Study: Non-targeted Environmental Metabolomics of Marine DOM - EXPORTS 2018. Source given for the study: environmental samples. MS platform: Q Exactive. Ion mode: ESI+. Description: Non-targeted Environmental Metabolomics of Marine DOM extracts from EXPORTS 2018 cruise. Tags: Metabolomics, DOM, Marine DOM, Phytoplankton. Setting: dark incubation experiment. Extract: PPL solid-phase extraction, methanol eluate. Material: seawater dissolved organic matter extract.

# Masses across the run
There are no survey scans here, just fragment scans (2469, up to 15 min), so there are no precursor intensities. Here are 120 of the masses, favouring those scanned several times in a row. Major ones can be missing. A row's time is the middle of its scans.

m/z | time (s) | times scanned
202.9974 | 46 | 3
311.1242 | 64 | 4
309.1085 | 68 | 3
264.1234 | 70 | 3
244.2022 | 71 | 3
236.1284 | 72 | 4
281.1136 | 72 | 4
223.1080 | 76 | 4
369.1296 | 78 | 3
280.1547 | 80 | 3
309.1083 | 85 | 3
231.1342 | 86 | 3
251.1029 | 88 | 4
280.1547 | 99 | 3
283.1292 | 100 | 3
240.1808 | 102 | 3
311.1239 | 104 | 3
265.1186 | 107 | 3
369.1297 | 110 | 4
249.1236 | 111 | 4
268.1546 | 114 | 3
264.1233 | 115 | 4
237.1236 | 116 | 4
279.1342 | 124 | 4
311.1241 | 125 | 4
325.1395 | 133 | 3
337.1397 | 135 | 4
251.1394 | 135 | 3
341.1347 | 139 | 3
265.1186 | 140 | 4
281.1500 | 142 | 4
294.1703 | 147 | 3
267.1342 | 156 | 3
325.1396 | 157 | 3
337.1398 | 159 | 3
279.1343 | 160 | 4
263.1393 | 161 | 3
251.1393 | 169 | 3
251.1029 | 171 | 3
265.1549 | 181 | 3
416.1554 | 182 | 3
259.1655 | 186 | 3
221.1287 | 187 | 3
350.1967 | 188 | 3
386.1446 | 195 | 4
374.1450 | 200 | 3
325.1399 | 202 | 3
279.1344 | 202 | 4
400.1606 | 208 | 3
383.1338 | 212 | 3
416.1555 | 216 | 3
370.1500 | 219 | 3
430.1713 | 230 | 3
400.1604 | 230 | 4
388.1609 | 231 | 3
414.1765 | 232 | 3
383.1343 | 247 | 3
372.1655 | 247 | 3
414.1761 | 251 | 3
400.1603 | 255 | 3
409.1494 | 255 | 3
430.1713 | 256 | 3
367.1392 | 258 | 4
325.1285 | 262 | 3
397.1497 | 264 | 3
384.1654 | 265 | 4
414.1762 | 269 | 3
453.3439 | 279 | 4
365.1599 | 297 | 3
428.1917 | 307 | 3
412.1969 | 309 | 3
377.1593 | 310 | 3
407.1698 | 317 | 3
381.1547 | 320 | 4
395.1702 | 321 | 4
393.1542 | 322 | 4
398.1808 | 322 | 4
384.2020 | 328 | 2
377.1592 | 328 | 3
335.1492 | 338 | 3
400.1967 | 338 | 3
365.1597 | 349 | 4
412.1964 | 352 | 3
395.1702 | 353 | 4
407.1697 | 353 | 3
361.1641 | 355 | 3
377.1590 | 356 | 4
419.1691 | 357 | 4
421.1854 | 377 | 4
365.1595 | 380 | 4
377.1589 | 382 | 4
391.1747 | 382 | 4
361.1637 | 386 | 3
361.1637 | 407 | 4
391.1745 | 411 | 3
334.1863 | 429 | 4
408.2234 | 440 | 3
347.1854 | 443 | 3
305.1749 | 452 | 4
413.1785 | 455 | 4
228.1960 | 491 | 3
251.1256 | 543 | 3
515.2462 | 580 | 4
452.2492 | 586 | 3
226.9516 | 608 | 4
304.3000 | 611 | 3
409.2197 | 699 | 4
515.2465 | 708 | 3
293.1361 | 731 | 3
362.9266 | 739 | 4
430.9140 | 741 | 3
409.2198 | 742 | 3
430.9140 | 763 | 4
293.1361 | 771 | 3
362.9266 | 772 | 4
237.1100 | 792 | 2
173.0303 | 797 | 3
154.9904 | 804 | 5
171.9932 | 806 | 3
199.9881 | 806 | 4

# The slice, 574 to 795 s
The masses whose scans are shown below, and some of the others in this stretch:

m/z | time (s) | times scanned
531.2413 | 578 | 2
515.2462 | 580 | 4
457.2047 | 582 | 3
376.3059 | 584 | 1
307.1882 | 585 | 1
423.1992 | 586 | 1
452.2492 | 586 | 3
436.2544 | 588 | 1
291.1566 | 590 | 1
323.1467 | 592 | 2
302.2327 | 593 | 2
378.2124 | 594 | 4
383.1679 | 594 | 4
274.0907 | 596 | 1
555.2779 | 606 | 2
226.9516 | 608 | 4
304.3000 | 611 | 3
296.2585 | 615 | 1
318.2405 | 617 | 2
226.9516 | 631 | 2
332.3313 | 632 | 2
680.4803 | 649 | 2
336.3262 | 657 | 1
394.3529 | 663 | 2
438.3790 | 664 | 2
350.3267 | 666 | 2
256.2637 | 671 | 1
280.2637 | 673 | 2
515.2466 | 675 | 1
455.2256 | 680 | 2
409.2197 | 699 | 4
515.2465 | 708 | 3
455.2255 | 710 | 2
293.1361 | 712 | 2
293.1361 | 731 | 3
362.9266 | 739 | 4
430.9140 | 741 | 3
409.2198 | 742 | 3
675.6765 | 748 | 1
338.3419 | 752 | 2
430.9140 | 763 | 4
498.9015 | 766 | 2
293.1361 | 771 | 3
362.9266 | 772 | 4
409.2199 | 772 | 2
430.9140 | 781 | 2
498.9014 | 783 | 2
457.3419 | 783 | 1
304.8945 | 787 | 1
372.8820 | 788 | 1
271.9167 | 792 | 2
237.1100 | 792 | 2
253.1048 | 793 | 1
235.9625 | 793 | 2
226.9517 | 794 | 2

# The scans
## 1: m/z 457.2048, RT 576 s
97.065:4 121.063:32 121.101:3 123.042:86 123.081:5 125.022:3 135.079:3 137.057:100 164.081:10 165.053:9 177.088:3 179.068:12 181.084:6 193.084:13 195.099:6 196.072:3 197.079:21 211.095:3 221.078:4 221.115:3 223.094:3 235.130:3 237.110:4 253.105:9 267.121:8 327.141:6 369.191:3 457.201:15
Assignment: C20H34NaO10+; most likely C20H34O10 as [M+Na]+. No structure assigned.

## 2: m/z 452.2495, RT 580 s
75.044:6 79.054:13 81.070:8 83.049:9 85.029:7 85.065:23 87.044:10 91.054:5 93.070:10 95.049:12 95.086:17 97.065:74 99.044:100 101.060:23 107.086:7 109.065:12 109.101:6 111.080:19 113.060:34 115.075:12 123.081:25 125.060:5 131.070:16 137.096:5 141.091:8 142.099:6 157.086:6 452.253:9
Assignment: C20H38NO10+; most likely C20H34O10 as [M+NH4]+. No structure assigned.

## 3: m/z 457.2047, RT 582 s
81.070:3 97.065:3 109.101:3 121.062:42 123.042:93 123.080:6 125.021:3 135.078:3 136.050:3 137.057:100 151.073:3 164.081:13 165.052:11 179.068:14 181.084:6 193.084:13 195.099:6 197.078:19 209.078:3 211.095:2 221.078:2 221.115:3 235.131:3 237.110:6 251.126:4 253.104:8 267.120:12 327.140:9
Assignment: C20H34NaO10+; most likely C20H34O10 as [M+Na]+. No structure assigned.

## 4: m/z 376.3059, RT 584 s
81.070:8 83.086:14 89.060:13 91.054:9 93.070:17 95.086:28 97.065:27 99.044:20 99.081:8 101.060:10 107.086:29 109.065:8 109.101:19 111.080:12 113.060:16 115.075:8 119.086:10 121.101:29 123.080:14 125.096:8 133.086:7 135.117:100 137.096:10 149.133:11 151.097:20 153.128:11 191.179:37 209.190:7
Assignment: C20H42NO5+; most likely C20H38O5 as [M+NH4]+. No structure assigned.

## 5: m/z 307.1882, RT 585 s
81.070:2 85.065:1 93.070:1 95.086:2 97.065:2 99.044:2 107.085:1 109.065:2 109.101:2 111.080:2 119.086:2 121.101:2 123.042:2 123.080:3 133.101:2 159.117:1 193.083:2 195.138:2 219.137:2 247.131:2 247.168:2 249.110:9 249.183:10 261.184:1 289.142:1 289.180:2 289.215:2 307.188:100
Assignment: C16H28NaO4+; most likely C16H28O4 as [M+Na]+. No structure assigned.

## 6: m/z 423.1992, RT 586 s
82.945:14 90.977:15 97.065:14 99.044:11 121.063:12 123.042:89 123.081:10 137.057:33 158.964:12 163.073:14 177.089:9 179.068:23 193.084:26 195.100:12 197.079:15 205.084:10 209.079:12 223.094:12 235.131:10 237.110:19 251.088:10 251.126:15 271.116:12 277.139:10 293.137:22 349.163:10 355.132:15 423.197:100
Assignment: C20H32NaO8+; most likely C20H32O8 as [M+Na]+. No structure assigned.

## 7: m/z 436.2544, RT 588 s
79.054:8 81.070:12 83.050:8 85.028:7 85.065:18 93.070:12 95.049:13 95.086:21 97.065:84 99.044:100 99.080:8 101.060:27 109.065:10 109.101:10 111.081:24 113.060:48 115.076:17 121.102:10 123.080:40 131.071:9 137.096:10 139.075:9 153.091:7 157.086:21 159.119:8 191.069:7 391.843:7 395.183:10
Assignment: C20H38NO9+; most likely C20H34O9 as [M+NH4]+. No structure assigned.

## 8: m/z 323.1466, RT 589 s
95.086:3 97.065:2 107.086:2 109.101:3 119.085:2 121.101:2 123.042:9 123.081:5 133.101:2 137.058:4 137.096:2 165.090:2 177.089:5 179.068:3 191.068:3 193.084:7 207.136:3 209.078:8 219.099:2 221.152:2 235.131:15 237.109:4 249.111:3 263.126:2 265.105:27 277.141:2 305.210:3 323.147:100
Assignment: C15H24NaO6+; most likely C15H24O6 as [M+Na]+. No structure assigned.

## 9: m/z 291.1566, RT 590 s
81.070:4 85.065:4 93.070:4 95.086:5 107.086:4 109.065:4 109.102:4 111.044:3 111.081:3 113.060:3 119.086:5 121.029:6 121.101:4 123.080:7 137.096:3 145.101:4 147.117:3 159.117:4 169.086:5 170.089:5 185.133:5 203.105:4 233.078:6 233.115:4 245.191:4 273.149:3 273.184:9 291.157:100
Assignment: C15H24NaO4+; most likely C15H24O4 as [M+Na]+. No structure assigned. This scan alone may not settle the call.

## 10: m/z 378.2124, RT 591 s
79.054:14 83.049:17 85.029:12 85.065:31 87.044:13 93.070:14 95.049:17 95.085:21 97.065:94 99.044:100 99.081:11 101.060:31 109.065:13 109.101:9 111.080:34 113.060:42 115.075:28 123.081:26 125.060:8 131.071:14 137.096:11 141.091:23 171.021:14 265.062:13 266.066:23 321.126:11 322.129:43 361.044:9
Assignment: Tentative composition C17H32NO8+.

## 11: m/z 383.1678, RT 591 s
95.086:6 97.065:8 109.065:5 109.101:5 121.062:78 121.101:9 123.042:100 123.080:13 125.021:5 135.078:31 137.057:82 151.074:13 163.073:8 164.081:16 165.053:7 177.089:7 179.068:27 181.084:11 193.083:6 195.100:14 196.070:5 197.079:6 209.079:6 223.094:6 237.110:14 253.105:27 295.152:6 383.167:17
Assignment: C17H28NaO8+; most likely C17H28O8 as [M+Na]+. No structure assigned.

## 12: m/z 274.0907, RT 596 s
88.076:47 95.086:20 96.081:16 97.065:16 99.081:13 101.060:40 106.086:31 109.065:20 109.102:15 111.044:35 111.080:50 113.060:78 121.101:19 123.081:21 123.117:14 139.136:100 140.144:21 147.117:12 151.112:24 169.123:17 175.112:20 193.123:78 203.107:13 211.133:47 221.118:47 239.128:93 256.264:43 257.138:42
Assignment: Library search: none. Formula: undetermined. Low-mass fragments fit 113.060 C6H9O2+, 111.080 C7H11O+, 111.044 C6H7O2+, 101.060 C5H9O2+, 88.076 C4H10NO+.

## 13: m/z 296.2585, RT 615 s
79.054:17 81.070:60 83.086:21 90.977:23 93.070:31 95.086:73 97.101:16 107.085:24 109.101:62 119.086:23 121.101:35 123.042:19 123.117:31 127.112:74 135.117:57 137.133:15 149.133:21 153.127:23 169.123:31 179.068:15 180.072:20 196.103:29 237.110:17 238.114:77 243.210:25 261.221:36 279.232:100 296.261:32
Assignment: Ion formula C18H34NO2+; adduct and structure open.

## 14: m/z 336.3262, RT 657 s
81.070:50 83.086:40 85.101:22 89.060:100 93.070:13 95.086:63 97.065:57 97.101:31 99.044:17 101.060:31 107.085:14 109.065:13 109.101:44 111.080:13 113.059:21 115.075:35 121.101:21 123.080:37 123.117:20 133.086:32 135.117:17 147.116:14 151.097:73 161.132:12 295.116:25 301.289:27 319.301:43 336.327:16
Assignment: Tentative composition C22H42NO+. The call may need more than this one scan.

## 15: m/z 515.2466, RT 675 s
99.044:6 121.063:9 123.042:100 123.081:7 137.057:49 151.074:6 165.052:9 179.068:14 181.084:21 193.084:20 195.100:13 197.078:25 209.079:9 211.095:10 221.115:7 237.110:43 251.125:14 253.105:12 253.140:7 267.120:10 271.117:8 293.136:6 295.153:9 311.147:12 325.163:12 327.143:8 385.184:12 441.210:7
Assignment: C23H40NaO11+; most likely C23H40O11 as [M+Na]+. No structure assigned.

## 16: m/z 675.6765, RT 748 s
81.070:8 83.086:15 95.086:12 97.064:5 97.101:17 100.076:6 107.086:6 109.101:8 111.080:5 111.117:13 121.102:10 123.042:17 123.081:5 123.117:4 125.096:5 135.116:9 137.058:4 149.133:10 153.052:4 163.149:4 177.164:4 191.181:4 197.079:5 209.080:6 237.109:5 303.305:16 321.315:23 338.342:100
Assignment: Tentative composition C44H87N2O2+.

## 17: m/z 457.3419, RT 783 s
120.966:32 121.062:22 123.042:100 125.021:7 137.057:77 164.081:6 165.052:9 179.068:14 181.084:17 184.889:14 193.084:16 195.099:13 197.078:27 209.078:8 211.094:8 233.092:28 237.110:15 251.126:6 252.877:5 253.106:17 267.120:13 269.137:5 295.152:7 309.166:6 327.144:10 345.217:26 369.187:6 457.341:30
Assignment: Tentative composition C24H51NaO4P+.

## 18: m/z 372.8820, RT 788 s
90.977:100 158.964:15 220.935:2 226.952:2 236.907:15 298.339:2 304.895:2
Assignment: Likely inorganic or metal-containing ion.

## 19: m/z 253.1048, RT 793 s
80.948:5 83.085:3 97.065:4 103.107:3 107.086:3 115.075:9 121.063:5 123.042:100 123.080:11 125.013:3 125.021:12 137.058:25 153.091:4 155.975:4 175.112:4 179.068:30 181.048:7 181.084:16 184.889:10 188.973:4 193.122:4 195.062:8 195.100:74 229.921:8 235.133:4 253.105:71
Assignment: C11H18NaO5+; most likely C11H18O5 as [M+Na]+. No structure assigned.

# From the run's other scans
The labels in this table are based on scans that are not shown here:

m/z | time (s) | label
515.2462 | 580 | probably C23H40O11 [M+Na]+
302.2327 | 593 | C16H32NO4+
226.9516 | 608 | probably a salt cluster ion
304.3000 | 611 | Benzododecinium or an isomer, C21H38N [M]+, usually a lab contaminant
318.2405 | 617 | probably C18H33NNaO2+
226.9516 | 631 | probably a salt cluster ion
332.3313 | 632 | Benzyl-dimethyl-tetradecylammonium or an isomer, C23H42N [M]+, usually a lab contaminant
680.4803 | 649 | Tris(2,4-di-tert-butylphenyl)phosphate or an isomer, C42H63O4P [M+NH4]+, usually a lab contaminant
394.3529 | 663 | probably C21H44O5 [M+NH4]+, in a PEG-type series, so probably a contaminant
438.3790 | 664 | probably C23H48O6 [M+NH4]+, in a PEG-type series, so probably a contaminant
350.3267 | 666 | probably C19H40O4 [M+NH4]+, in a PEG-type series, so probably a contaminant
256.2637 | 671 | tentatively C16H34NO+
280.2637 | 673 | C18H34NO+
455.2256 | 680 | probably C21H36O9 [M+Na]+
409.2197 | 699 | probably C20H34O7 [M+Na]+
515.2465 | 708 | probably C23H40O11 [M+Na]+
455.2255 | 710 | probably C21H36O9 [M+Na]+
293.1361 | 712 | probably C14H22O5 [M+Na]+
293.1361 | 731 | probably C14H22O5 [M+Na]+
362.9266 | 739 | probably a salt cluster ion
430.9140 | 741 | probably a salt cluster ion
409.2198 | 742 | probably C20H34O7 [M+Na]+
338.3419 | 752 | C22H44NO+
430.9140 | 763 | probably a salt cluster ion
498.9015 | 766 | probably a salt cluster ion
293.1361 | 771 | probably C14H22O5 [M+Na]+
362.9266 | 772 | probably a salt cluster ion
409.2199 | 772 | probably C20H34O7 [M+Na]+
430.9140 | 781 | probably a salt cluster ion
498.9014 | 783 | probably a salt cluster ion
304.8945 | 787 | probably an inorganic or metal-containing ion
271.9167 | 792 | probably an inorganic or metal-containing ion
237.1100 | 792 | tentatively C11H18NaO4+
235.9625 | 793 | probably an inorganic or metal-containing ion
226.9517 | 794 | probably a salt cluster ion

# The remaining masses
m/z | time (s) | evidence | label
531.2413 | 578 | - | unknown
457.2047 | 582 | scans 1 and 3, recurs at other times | probably C20H34O10 [M+Na]+ (perhaps background, or a peak's tail)
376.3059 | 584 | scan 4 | probably C20H38O5 [M+NH4]+
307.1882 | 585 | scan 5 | probably C16H28O4 [M+Na]+
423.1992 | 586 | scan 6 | probably C20H32O8 [M+Na]+
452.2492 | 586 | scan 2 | probably C20H34O10 [M+NH4]+
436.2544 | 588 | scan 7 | probably C20H34O9 [M+NH4]+
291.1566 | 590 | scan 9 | probably C15H24O4 [M+Na]+
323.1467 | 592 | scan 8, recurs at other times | probably C15H24O6 [M+Na]+ (perhaps background, or a peak's tail)
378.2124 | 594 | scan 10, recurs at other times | tentatively C17H32NO8+ (perhaps background, or a peak's tail)
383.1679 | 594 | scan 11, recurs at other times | probably C17H28O8 [M+Na]+ (perhaps background, or a peak's tail)
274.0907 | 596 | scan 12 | unknown
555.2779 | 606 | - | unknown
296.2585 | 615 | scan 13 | C18H34NO2+
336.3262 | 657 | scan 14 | tentatively C22H42NO+
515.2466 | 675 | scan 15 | probably C23H40O11 [M+Na]+
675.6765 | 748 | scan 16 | tentatively C44H87N2O2+
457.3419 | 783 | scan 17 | tentatively C24H51NaO4P+
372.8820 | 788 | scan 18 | probably an inorganic or metal-containing ion
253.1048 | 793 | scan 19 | probably C11H18O5 [M+Na]+